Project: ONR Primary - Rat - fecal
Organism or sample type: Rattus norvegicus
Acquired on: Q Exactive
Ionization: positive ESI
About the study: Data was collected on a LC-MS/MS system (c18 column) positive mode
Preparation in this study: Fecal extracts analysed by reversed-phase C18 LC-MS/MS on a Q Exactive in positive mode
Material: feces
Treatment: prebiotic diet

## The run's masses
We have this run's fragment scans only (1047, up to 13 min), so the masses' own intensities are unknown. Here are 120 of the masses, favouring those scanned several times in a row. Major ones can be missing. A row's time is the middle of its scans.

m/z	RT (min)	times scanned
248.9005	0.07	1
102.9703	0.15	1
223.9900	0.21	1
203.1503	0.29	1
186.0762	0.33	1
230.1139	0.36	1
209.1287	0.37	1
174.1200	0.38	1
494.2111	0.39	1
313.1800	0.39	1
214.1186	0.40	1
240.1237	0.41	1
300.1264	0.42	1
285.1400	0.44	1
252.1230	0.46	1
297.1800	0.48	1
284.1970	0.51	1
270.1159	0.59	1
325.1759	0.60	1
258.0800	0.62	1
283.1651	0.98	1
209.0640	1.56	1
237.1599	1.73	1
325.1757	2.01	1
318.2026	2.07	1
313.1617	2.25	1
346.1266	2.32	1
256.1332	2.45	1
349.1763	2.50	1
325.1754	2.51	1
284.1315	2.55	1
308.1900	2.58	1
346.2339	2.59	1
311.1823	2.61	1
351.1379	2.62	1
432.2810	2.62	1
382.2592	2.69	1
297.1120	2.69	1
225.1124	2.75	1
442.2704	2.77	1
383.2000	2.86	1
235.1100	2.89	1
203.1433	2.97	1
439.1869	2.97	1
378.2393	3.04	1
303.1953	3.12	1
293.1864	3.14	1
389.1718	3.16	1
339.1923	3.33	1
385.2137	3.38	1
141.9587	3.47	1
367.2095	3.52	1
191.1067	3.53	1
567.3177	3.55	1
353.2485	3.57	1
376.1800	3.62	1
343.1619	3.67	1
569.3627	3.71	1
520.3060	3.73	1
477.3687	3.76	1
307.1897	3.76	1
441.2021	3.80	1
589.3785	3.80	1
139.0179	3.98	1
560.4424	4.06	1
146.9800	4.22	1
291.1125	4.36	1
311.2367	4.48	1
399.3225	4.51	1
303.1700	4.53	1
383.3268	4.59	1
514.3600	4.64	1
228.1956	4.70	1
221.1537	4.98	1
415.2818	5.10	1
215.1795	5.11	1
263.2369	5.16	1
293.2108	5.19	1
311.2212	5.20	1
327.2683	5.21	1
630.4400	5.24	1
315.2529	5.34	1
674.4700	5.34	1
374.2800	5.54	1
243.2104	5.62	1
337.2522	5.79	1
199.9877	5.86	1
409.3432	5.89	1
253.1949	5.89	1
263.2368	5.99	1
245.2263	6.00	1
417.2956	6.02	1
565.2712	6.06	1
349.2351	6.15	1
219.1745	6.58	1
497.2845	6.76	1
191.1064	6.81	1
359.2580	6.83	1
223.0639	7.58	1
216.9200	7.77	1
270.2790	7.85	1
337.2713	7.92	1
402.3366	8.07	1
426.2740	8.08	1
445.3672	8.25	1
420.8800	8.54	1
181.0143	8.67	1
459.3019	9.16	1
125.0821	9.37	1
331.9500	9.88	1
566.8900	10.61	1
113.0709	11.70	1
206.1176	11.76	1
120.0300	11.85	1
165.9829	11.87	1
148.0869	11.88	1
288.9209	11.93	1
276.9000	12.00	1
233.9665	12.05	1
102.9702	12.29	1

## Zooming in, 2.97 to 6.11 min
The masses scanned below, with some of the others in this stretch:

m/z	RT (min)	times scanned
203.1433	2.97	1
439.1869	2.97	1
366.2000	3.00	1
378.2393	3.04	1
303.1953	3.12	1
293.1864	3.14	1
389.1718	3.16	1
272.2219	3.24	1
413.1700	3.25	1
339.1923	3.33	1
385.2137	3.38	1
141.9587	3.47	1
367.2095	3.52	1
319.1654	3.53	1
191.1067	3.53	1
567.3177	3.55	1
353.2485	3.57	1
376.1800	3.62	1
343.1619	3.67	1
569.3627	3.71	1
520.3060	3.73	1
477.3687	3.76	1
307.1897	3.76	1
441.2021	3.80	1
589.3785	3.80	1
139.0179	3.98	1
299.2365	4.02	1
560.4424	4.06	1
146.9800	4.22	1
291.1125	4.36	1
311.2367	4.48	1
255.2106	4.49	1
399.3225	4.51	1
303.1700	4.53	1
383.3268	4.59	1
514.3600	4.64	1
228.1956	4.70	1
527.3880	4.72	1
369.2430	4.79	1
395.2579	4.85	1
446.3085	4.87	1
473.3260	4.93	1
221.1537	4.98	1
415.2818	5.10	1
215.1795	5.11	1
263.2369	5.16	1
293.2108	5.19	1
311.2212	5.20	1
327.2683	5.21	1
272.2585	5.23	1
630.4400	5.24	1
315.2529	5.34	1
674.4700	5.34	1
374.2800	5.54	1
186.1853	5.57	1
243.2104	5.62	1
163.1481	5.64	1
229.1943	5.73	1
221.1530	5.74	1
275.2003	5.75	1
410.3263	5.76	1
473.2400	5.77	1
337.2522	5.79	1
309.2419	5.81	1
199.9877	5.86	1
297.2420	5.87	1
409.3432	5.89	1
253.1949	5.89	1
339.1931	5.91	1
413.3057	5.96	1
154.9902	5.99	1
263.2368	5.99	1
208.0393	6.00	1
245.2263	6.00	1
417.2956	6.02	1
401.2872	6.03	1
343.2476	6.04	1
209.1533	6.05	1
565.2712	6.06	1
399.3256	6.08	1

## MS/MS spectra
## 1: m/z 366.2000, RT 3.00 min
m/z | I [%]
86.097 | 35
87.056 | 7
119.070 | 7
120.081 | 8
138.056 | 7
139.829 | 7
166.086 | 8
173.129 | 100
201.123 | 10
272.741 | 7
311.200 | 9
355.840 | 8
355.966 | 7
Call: Tentatively Ser-Leu-Phe, CC(C)CC(NC(=O)C(N)CO)C(=O)NC(Cc1ccccc1)C(=O)O or a related isomer (C18H27N3O5, [M+H]+). Confidence 0.52. Class: Polypeptides.
Ranked candidates for C18H27N3O5 [M+H]+:
- Ser-Leu-Phe, CC(C)CC(NC(=O)C(N)CO)C(=O)NC(Cc1ccccc1)C(=O)O: 26%
- Ser-Ile-Phe, CCC(C)C(NC(=O)C(N)CO)C(=O)NC(Cc1ccccc1)C(=O)O: 7%
- not listed: 67%
Fragment ions:
- 201.123 C9H17N2O3+
- 173.129 C8H17N2O2+
- 166.086 C9H12NO2+
- 138.056 C7H8NO2+
- 120.081 C8H10N+
- 119.070 C5H11O3+
- 87.056 C3H7N2O+
- 86.097 C5H12N+

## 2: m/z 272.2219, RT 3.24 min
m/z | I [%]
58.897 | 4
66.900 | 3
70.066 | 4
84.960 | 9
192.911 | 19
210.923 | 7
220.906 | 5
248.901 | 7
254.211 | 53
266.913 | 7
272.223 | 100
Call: Composition C15H30NO3+; not identified further.

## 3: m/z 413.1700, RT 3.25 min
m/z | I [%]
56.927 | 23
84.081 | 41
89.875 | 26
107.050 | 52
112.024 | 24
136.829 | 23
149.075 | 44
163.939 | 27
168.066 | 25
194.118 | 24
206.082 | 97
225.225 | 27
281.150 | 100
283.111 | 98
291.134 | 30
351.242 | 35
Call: Fragments with one fitting formula: 168.066 C8H10NO3+, 107.050 C7H7O+, 84.081 C5H10N+. Possible markers: 84.081 (lysine or pipecolate immonium). No formula scored well. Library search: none.

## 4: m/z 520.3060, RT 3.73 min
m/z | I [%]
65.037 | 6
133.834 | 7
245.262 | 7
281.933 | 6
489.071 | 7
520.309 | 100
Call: Ion formula probably C27H47NNaO5S+. This ion alone may not settle the call.

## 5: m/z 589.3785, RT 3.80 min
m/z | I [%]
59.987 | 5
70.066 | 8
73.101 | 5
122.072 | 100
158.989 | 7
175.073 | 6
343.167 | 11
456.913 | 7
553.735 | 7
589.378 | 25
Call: Fragments with one fitting formula: 122.072 C6H8N3+, 73.101 C5H13+, 70.066 C4H8N+. No formula scored well. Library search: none.

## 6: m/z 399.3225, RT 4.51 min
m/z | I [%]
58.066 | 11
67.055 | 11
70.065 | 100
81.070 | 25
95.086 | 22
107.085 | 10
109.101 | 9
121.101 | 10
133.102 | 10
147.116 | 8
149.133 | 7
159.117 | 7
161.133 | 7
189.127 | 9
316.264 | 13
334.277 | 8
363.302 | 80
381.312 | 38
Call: C22H43N2O4+; most likely C22H42N2O4 as [M+H]+. No structure assigned. Confidence 0.90.
Fragment ions:
- 381.312 C22H41N2O3+ (loss of H2O)
- 363.302 C22H39N2O2+ (loss of 2 H2O)
- 316.264 C21H34NO+
- 189.127 C13H17O+
- 161.133 C12H17+
- 159.117 C12H15+
- 149.133 C11H17+
- 147.116 C11H15+
- 133.102 C10H13+
- 121.101 C9H13+
- 109.101 C8H13+
- 107.085 C8H11+
- 95.086 C7H11+
- 81.070 C6H9+
- 70.065 C4H8N+
- 67.055 C5H7+
- 58.066 C3H8N+

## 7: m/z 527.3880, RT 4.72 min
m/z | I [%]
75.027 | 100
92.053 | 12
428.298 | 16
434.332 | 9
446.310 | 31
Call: Composition C29H55N2O4S+; not identified further. Confidence 0.91.
Fragment ions:
- 446.310 C27H44NO2S+
- 434.332 C23H48NO4S+ (loss of C6H7N)
- 428.298 C27H42NOS+
- 92.053 C3H10NS+
- 75.027 C3H7S+

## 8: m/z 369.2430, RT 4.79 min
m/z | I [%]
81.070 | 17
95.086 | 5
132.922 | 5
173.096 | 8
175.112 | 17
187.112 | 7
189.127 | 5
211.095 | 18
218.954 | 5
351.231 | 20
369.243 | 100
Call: Ion formula probably C24H33O3+. Confidence 0.71.
Ranked candidates for C24H32O3 [M+H]+:
- CC(C=CC(=O)O)C1CCC2C3C=CC4=CC(=O)CCC4(C)C3CCC12C: 9%
- CC(=O)C1=C2C=CC3C4(C)CCC(=O)C(C)(C)C4CCC3(C)C2(C)CC1=O: 5%
- CC12CCC3C(C(=O)C=C4CC(O)C(C5=CCCC5)CC43C)C1CC(=O)C2: 3%
- not listed: 83%
Fragment ions:
- 369.243 precursor
- 351.231 C24H31O2+ (loss of H2O)
- 189.127 C13H17O+
- 187.112 C13H15O+
- 175.112 C12H15O+
- 173.096 C12H13O+
- 95.086 C7H11+
- 81.070 C6H9+

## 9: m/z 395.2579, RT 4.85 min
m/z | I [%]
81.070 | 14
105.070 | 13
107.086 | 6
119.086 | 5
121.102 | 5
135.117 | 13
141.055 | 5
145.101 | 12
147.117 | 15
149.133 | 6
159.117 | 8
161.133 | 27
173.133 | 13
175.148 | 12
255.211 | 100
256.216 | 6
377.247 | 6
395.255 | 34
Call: Precursor ion composition C26H35O3+; no structure assigned.
Fragment ions:
- 395.255 precursor
- 377.247 C26H33O2+ (loss of H2O)
- 255.211 C19H27+
- 175.148 C13H19+
- 173.133 C13H17+
- 161.133 C12H17+
- 159.117 C12H15+
- 149.133 C11H17+
- 147.117 C11H15+
- 145.101 C11H13+
- 141.055 C7H9O3+
- 135.117 C10H15+
- 121.102 C9H13+
- 119.086 C9H11+
- 107.086 C8H11+
- 105.070 C8H9+
- 81.070 C6H9+

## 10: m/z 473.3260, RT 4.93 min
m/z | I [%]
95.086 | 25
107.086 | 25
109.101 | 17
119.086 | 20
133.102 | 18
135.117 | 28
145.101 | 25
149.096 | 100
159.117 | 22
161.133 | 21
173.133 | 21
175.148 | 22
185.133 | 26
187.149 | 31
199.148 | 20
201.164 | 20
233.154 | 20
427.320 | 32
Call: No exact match. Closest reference: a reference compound, C=C(C)C1CCC2(C(=O)O)CCC3(C)C(CCC4C5(C)CCC(=O)C(C)(C)C5C(O)CC43C)C12 ([M+H]+ 471.3469), shifted by +1.9793 (+O -CH2). Formula C29H44O5, [M+H]+. The formula is firmer than the structure.
Fragment ions:
- 233.154 C15H21O2+
- 201.164 C15H21+
- 199.148 C15H19+
- 187.149 C14H19+
- 185.133 C14H17+
- 175.148 C13H19+
- 173.133 C13H17+
- 161.133 C12H17+
- 159.117 C12H15+
- 149.096 C10H13O+
- 145.101 C11H13+
- 135.117 C10H15+
- 133.102 C10H13+
- 119.086 C9H11+
- 109.101 C8H13+
- 107.086 C8H11+
- 95.086 C7H11+

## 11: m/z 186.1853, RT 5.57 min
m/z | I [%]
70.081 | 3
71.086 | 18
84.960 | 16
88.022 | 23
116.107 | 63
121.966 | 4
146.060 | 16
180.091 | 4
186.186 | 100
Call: C11H24NO+; most likely C11H23NO as [M+H]+. No structure assigned. Confidence 0.98.
Ranked candidates for C11H23NO [M+H]+:
- CCC(C)CNC(=O)C(C)C(C)C (in silico): 12%
- N-[(2S)-2-methylbutyl]hexanamide, CCCCCC(=O)NCC(C)CC: 8%
- 3-methyl-N-(2-methylbutyl)pentanamide, CCC(C)CNC(=O)CC(C)CC: 8%
- N-pentylhexanamide, CCCCCNC(=O)CCCCC: 7%
- not listed: 65%
Fragment ions:
- 186.186 precursor
- 116.107 C6H14NO+ (loss of C5H10)
- 71.086 C5H11+

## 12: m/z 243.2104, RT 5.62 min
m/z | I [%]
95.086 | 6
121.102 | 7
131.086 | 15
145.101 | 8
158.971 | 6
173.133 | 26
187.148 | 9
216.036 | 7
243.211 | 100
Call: Composition C18H27+; not identified further. Confidence 1.00.
Ranked candidates for C18H26 [M+H]+:
- octadeca-8,10-dien-6,12-diyne, CCCCCC#CC=CC=CC#CCCCCC: 10%
- not listed: 90%
Fragment ions:
- 243.211 precursor
- 187.148 C14H19+ (loss of C4H8)
- 173.133 C13H17+ (loss of C5H10)
- 145.101 C11H13+ (loss of C7H14)
- 131.086 C10H11+
- 121.102 C9H13+
- 95.086 C7H11+

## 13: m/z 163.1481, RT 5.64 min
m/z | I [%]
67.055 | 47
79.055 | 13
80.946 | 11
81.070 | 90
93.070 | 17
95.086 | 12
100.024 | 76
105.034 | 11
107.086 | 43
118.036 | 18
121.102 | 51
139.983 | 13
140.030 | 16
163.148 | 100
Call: Composition C12H19+; not identified further. Confidence 0.98.
Fragment ions:
- 163.148 precursor
- 121.102 C9H13+ (loss of C3H6)
- 107.086 C8H11+ (loss of C4H8)
- 95.086 C7H11+ (loss of C5H8)
- 93.070 C7H9+ (loss of C5H10)
- 81.070 C6H9+ (loss of C6H10)
- 79.055 C6H7+ (loss of C6H12)
- 67.055 C5H7+ (loss of C7H12)

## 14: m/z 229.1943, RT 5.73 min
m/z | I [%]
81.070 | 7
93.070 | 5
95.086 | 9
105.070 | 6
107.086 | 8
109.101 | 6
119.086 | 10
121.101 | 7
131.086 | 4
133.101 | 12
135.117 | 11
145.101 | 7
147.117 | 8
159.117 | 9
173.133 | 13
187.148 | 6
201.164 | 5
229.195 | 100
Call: Composition C17H25+; not identified further. Confidence 0.99.
Fragment ions:
- 229.195 precursor
- 201.164 C15H21+ (loss of C2H4)
- 187.148 C14H19+ (loss of C3H6)
- 173.133 C13H17+ (loss of C4H8)
- 159.117 C12H15+ (loss of C5H10)
- 147.117 C11H15+ (loss of C6H10)
- 145.101 C11H13+ (loss of C6H12)
- 135.117 C10H15+ (loss of C7H10)
- 133.101 C10H13+ (loss of C7H12)
- 131.086 C10H11+ (loss of C7H14)
- 121.101 C9H13+
- 119.086 C9H11+
- 109.101 C8H13+
- 107.086 C8H11+
- 105.070 C8H9+
- 95.086 C7H11+
- 93.070 C7H9+
- 81.070 C6H9+

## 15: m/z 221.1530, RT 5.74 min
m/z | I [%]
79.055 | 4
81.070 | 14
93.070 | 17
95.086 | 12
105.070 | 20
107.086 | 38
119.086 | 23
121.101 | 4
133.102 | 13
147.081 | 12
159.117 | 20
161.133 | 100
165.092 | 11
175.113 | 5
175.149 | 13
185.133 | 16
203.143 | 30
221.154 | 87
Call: C14H21O2+; most likely C14H20O2 as [M+H]+. No structure assigned. Confidence 0.86.
Fragment ions:
- 221.154 precursor
- 203.143 C14H19O+ (loss of H2O)
- 185.133 C14H17+ (loss of 2 H2O)
- 175.149 C13H19+ (loss of CH2O2)
- 175.113 C12H15O+ (loss of C2H6O)
- 165.092 C10H13O2+ (loss of C4H8)
- 161.133 C12H17+ (loss of C2H4O2)
- 159.117 C12H15+ (loss of C2H6O2)
- 147.081 C10H11O+ (loss of C4H10O)
- 133.102 C10H13+ (loss of C4H8O2)
- 121.101 C9H13+
- 119.086 C9H11+
- 107.086 C8H11+
- 105.070 C8H9+
- 95.086 C7H11+
- 93.070 C7H9+
- 81.070 C6H9+
- 79.055 C6H7+

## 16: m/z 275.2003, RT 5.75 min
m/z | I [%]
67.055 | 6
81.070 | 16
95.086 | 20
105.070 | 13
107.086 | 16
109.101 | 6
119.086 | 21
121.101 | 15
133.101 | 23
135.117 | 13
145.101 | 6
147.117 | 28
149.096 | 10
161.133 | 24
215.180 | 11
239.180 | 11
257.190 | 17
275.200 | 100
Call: Composition C18H27O2+; not identified further. Confidence 1.00. Class: Fatty Acyls.
Fragment ions:
- 275.200 precursor
- 257.190 C18H25O+ (loss of H2O)
- 239.180 C18H23+ (loss of 2 H2O)
- 215.180 C16H23+ (loss of C2H4O2)
- 161.133 C12H17+
- 149.096 C10H13O+
- 147.117 C11H15+
- 145.101 C11H13+
- 135.117 C10H15+
- 133.101 C10H13+
- 121.101 C9H13+
- 119.086 C9H11+
- 109.101 C8H13+
- 107.086 C8H11+
- 105.070 C8H9+
- 95.086 C7H11+
- 81.070 C6H9+
- 67.055 C5H7+

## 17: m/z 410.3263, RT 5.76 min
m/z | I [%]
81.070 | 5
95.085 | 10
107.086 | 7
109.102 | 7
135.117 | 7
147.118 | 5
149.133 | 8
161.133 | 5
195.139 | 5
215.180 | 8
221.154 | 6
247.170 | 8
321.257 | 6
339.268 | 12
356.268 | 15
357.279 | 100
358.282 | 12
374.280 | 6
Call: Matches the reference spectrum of Deoxycholic acid. Formula C24H40O4, ion [M+NH4]+, structure CC(CCC(=O)O)C1CCC2C3CCC4CC(O)CCC4(C)C3CC(O)C12C. The spectrum does not separate it from ChenoDeoxyCholic acid (CC(CCC(=O)O)C1CCC2C3C(O)CC4CC(O)CCC4(C)C3CCC12C). Compound class: Steroids and steroid derivatives.
Fragment ions:
- 357.279 C24H37O2+ (loss of 2 H2O + NH3)
- 339.268 C24H35O+
- 321.257 C24H33+
- 221.154 C14H21O2+
- 215.180 C16H23+
- 195.139 C12H19O2+
- 161.133 C12H17+
- 149.133 C11H17+
- 147.118 C11H15+
- 135.117 C10H15+
- 109.102 C8H13+
- 107.086 C8H11+
- 95.085 C7H11+
- 81.070 C6H9+

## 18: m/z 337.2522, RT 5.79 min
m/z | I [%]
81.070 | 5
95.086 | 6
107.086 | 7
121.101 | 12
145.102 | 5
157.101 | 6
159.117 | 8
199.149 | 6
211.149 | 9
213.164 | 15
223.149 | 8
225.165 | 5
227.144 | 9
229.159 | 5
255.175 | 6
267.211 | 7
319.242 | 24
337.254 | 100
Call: Composition C24H33O+; not identified further. Confidence 0.99.
Fragment ions:
- 337.254 precursor
- 319.242 C24H31+ (loss of H2O)
- 267.211 C20H27+ (loss of C4H6O)
- 255.175 C18H23O+ (loss of C6H10)
- 229.159 C16H21O+
- 227.144 C16H19O+
- 225.165 C17H21+
- 223.149 C17H19+
- 213.164 C16H21+
- 211.149 C16H19+
- 199.149 C15H19+
- 159.117 C12H15+
- 157.101 C12H13+
- 145.102 C11H13+
- 121.101 C9H13+
- 107.086 C8H11+
- 95.086 C7H11+
- 81.070 C6H9+

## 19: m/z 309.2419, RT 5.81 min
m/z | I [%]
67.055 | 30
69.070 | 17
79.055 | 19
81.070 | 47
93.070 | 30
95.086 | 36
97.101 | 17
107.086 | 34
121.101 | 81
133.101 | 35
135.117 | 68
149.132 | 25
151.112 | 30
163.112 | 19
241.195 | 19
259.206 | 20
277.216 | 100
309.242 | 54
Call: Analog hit: FA 18:1;O methyl ester | [M+H-H2O]+ | delta +13.9793 | +O -H2. That gives C19H33O3+. Treat the relationship as a lead only.
Fragment ions:
- 309.242 precursor
- 277.216 C18H29O2+ (loss of CH4O)
- 259.206 C18H27O+
- 163.112 C11H15O+
- 151.112 C10H15O+
- 149.132 C11H17+
- 135.117 C10H15+
- 133.101 C10H13+
- 121.101 C9H13+
- 107.086 C8H11+
- 97.101 C7H13+
- 95.086 C7H11+
- 93.070 C7H9+
- 81.070 C6H9+
- 79.055 C6H7+
- 69.070 C5H9+
- 67.055 C5H7+

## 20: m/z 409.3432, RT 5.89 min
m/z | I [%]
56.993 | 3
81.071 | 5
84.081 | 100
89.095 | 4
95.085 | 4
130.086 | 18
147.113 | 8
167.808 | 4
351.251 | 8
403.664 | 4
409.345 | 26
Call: C24H45N2O3+; most likely C24H44N2O3 as [M+H]+. No structure assigned. Confidence 0.96. Class: Carboxylic acids and derivatives.
Fragment ions:
- 409.345 precursor
- 147.113 C6H15N2O2+
- 130.086 C6H12NO2+
- 84.081 C5H10N+
- 81.071 C6H9+

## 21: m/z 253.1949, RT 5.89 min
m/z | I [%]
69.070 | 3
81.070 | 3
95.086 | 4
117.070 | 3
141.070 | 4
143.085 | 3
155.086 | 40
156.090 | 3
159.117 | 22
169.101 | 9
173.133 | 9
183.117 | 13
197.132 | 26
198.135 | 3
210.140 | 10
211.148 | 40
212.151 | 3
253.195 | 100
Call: Composition C19H25+; not identified further. Confidence 1.00.
Fragment ions:
- 253.195 precursor
- 211.148 C16H19+ (loss of C3H6)
- 210.140 C16H18+•
- 197.132 C15H17+ (loss of C4H8)
- 183.117 C14H15+ (loss of C5H10)
- 173.133 C13H17+ (loss of C6H8)
- 169.101 C13H13+ (loss of C6H12)
- 159.117 C12H15+ (loss of C7H10)
- 155.086 C12H11+ (loss of C7H14)
- 143.085 C11H11+
- 141.070 C11H9+
- 117.070 C9H9+
- 95.086 C7H11+
- 81.070 C6H9+
- 69.070 C5H9+

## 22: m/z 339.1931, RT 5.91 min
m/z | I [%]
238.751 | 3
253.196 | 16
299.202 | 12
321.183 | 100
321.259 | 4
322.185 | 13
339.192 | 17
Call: C20H28NaO3+; most likely C20H28O3 as [M+Na]+. No structure assigned. Confidence 0.92.
Ranked candidates for C20H28O3 [M+Na]+:
- CC(C)(O)c1ccc2c(c1)CCC1C(C)(C(=O)O)CCCC21C: 47%
- CC(C)c1ccc2c(c1)C(O)CC1C(C)(C(=O)O)CCCC21C: 10%
- not listed: 43%
Fragment ions:
- 339.192 precursor
- 321.183 C20H26NaO2+ (loss of H2O)
- 299.202 C20H27O2+ (loss of HNaO)
- 253.196 C19H25+ (loss of CH3NaO3)

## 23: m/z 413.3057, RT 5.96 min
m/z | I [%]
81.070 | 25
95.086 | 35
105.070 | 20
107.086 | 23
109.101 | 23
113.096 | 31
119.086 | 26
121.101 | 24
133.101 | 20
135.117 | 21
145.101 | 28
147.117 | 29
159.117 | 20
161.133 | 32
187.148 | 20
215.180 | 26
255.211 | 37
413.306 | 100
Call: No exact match. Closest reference: a known compound, CC(CCC(O)C(C)C(=O)O)C1CCC2C3C(O)CC4CC(O)CCC4(C)C3CCC12C ([M+H-2H2O]+ 415.3207), shifted by -2.0157 (-H2). That gives C27H41O3+. Treat the relationship as a lead only.
Fragment ions:
- 413.306 precursor
- 255.211 C19H27+
- 215.180 C16H23+
- 187.148 C14H19+
- 161.133 C12H17+
- 159.117 C12H15+
- 147.117 C11H15+
- 145.101 C11H13+
- 135.117 C10H15+
- 133.101 C10H13+
- 121.101 C9H13+
- 119.086 C9H11+
- 109.101 C8H13+
- 107.086 C8H11+
- 105.070 C8H9+
- 95.086 C7H11+

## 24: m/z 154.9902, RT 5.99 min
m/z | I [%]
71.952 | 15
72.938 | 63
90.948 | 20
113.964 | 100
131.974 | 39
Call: Likely inorganic or metal-containing ion. Confidence 0.80.

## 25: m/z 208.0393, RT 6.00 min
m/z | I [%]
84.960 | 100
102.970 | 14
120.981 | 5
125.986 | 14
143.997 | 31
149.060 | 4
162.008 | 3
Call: Likely calcium adduct ion: CaC7H10N3O2+. Confidence 0.80.

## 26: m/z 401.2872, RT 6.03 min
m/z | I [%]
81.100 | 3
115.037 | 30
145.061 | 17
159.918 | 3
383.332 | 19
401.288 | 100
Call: Ion formula probably C20H42NaO6+. This scan alone may not settle the call.

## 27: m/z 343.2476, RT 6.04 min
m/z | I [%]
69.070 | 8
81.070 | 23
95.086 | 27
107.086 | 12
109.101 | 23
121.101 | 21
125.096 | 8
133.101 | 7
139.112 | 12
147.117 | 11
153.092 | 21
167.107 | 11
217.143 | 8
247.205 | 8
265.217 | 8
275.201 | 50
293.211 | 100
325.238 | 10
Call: C19H35O5+; most likely C19H34O5 as [M+H]+. No structure assigned. Confidence 0.89.
Fragment ions:
- 325.238 C19H33O4+ (loss of H2O)
- 293.211 C18H29O3+
- 275.201 C18H27O2+
- 265.217 C17H29O2+ (loss of C2H6O3)
- 217.143 C11H21O4+
- 167.107 C10H15O2+
- 153.092 C9H13O2+
- 147.117 C11H15+
- 139.112 C9H15O+
- 133.101 C10H13+
- 125.096 C8H13O+
- 121.101 C9H13+
- 109.101 C8H13+
- 107.086 C8H11+
- 95.086 C7H11+
- 81.070 C6H9+
- 69.070 C5H9+

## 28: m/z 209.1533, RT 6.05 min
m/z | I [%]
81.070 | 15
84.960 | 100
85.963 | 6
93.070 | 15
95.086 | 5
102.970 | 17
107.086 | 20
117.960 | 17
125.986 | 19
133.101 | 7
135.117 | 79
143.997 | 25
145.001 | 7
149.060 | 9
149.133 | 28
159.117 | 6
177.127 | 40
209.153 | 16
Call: C13H21O2+; most likely C13H20O2 as [M+H]+. No structure assigned. Confidence 0.82.
Ranked candidates:
- Methyl dihydrojasmonate, CCCCCC1C(=O)CCC1CC(=O)OC as [M+H-H2O]+: 7%
- C=C1CCC(CC(=O)OC)C1CC=CC as [M+H]+: 7%
- CCC=CCC1=CCCC1CC(=O)OC as [M+H]+: 6%
- not listed: 80%
Fragment ions:
- 209.153 precursor
- 177.127 C12H17O+ (loss of CH4O)
- 159.117 C12H15+
- 149.133 C11H17+ (loss of C2H4O2)
- 135.117 C10H15+ (loss of C3H6O2)
- 133.101 C10H13+ (loss of C3H8O2)
- 107.086 C8H11+
- 95.086 C7H11+
- 93.070 C7H9+
- 81.070 C6H9+

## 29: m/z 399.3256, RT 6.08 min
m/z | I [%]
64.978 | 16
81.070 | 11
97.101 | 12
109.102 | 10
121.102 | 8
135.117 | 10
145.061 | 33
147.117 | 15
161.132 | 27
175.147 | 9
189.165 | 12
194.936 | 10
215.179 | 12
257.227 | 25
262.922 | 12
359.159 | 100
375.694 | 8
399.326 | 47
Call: Composition C27H43O2+; not identified further. This scan alone may not settle the call.

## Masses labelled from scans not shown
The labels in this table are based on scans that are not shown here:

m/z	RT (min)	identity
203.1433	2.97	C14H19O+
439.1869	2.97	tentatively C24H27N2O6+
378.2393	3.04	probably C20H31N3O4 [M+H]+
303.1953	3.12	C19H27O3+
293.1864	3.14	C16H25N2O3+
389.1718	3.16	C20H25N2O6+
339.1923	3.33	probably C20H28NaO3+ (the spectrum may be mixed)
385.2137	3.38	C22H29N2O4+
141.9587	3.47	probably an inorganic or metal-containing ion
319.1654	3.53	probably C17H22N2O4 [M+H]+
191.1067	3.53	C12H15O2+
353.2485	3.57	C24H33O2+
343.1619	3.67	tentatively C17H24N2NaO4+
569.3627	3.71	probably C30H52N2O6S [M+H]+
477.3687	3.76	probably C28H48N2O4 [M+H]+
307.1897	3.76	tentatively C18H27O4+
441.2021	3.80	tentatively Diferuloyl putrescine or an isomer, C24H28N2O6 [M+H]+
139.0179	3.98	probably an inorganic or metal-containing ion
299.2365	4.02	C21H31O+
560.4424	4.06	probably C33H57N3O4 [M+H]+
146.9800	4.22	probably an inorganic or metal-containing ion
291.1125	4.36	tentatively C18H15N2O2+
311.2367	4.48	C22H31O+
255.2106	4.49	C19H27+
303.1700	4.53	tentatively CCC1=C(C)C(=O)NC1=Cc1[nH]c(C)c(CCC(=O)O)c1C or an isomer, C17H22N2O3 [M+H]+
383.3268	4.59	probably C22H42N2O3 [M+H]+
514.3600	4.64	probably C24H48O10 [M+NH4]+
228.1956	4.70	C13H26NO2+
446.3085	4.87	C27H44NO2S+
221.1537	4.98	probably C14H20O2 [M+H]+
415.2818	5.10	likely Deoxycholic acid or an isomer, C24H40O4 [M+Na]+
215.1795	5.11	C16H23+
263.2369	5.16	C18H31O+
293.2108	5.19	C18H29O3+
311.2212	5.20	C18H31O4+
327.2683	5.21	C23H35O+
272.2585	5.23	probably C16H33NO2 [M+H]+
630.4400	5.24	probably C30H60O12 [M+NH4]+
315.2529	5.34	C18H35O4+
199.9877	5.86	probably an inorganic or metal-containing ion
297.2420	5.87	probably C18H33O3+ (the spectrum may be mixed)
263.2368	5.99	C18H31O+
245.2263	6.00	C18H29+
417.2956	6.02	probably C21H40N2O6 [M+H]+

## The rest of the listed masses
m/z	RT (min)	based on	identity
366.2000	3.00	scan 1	tentatively Ser-Leu-Phe or an isomer, C18H27N3O5 [M+H]+
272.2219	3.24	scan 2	probably C15H30NO3+
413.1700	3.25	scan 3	no label
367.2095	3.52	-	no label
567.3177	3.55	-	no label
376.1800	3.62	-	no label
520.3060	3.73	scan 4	tentatively C27H47NNaO5S+
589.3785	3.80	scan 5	no label
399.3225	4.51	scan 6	probably C22H42N2O4 [M+H]+
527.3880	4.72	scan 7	C29H55N2O4S+
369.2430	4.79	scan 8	tentatively C24H33O3+
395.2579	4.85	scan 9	C26H35O3+
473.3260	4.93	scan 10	probably C29H44O5 [M+H]+
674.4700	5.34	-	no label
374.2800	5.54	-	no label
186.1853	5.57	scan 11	probably C11H23NO [M+H]+
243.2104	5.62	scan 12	C18H27+
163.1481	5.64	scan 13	C12H19+
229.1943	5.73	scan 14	C17H25+
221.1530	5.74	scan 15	probably C14H20O2 [M+H]+
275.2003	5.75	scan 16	C18H27O2+
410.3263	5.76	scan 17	putatively Deoxycholic acid or an isomer, C24H40O4 [M+NH4]+
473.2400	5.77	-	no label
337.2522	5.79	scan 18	C24H33O+
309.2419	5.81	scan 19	C19H33O3+
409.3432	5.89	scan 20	probably C24H44N2O3 [M+H]+
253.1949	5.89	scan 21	C19H25+
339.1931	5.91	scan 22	probably C20H28O3 [M+Na]+
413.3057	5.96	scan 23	C27H41O3+
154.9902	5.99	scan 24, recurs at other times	probably an inorganic or metal-containing ion (perhaps background, or a peak's tail)
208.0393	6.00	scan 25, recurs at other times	probably a calcium adduct ion (perhaps background, or a peak's tail)
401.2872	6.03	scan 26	tentatively C20H42NaO6+
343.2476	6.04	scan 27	probably C19H34O5 [M+H]+
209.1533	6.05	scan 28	probably C13H20O2 [M+H]+
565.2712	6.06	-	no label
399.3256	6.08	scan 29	probably C27H43O2+